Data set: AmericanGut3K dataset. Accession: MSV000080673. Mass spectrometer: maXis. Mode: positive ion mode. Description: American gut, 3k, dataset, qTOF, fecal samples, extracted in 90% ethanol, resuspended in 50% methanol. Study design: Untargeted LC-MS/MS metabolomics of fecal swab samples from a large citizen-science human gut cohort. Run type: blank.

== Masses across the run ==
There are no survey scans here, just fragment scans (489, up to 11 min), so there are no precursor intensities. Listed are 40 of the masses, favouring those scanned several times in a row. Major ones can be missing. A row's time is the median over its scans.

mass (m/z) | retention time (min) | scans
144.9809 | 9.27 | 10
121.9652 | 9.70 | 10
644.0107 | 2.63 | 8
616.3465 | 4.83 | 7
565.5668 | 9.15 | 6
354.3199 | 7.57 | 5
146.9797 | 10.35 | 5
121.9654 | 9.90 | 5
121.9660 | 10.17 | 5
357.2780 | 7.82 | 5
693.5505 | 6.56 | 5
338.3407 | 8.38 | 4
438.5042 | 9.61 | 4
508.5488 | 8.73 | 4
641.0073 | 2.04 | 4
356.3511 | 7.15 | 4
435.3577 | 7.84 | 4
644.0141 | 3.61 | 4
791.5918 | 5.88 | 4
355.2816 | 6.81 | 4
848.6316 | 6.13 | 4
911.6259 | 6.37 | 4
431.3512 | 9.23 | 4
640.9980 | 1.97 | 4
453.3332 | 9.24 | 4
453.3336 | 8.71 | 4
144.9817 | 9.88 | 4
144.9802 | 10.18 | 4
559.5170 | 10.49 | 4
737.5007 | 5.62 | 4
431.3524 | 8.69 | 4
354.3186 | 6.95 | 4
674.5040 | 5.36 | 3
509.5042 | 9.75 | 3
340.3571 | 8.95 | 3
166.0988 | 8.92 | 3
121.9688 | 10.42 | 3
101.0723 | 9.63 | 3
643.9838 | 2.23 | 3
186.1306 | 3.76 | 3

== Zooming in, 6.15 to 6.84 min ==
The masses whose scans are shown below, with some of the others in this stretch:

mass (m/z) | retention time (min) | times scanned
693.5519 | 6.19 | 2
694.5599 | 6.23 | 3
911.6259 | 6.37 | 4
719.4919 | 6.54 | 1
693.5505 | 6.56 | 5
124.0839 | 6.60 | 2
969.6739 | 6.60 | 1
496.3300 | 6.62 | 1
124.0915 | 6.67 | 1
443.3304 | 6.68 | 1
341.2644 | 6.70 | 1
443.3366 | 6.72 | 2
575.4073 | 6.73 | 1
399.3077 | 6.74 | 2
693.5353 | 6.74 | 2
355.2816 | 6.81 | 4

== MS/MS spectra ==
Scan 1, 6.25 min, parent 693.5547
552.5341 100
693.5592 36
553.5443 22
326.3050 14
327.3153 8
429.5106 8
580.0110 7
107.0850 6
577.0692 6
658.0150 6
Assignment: Tentatively the lipid PE-Cer 35:0;O3 (C37H77N2O7P, [M+H]+). (p = 0.57).
Peak formulas, by exact mass:
  107.0850 = C8H11+
  326.3050 = C20H40NO2+
  552.5341 = C35H70NO3+
  693.5592 = C37H78N2O7P+ (precursor)

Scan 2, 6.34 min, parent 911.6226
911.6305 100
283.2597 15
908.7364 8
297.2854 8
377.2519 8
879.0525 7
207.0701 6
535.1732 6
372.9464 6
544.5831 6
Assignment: Best ion formula, uncertain: C45H92NaO16+. This ion alone may not settle the call.

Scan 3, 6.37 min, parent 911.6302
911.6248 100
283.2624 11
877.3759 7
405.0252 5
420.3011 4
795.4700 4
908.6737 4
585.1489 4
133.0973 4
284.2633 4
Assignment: Best ion formula, uncertain: C45H92NaO16+. This ion alone may not settle the call.

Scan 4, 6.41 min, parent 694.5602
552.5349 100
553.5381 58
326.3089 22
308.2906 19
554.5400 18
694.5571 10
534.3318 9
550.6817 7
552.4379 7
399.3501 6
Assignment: Tentatively the lipid PE-Cer 35:0;O3 (C37H77N2O7P, [M+H]+). The selected precursor is its M+1 isotope peak. (p = 0.56)

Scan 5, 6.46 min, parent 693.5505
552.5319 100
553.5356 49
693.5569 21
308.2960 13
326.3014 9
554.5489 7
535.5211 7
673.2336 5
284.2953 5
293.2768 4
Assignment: Likely the lipid PE-Cer 35:0;O3 (C37H77N2O7P, [M+H]+). (p = 0.87).
Peak formulas, by exact mass:
  284.2953 = C18H38NO+
  308.2960 = C20H38NO+
  535.5211 = C34H67N2O2+
  552.5319 = C35H70NO3+
  554.5489 = C35H72NO3+
  693.5569 = C37H78N2O7P+ (precursor)

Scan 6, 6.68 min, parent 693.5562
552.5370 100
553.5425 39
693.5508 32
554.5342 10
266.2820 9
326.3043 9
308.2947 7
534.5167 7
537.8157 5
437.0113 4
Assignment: Likely the lipid PE-Cer 35:0;O3 (C37H77N2O7P, [M+H]+). (p = 0.87).
Peak formulas, by exact mass:
  266.2820 = C18H36N+
  308.2947 = C20H38NO+
  326.3043 = C20H40NO2+
  693.5508 = C37H78N2O7P+ (precursor)

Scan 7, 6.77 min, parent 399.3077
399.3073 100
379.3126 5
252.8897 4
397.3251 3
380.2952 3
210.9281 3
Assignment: Best ion formula, uncertain: C21H44NaO5+. This ion alone may not settle the call.

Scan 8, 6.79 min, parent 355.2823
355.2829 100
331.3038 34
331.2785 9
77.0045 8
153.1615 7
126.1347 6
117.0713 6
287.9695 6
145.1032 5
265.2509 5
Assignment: Best ion formula, uncertain: C21H39O4+. A better scan would help confirm this.

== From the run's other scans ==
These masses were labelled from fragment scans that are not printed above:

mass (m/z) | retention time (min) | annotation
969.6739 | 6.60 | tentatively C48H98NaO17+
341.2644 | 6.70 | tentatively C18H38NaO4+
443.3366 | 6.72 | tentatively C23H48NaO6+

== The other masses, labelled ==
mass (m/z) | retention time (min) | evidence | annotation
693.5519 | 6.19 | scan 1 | tentatively PE-Cer 35:0;O3, C37H77N2O7P [M+H]+
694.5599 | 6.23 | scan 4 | perhaps an isotope peak of C37H78N2O7P+
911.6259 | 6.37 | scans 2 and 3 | tentatively C45H92NaO16+
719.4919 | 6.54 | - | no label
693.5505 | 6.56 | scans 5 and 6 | likely PE-Cer 35:0;O3, C37H77N2O7P [M+H]+
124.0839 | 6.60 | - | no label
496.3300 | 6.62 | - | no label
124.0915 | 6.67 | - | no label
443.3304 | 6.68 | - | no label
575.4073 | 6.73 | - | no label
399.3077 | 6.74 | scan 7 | tentatively C21H44NaO5+
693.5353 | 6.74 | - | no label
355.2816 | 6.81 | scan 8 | tentatively C21H39O4+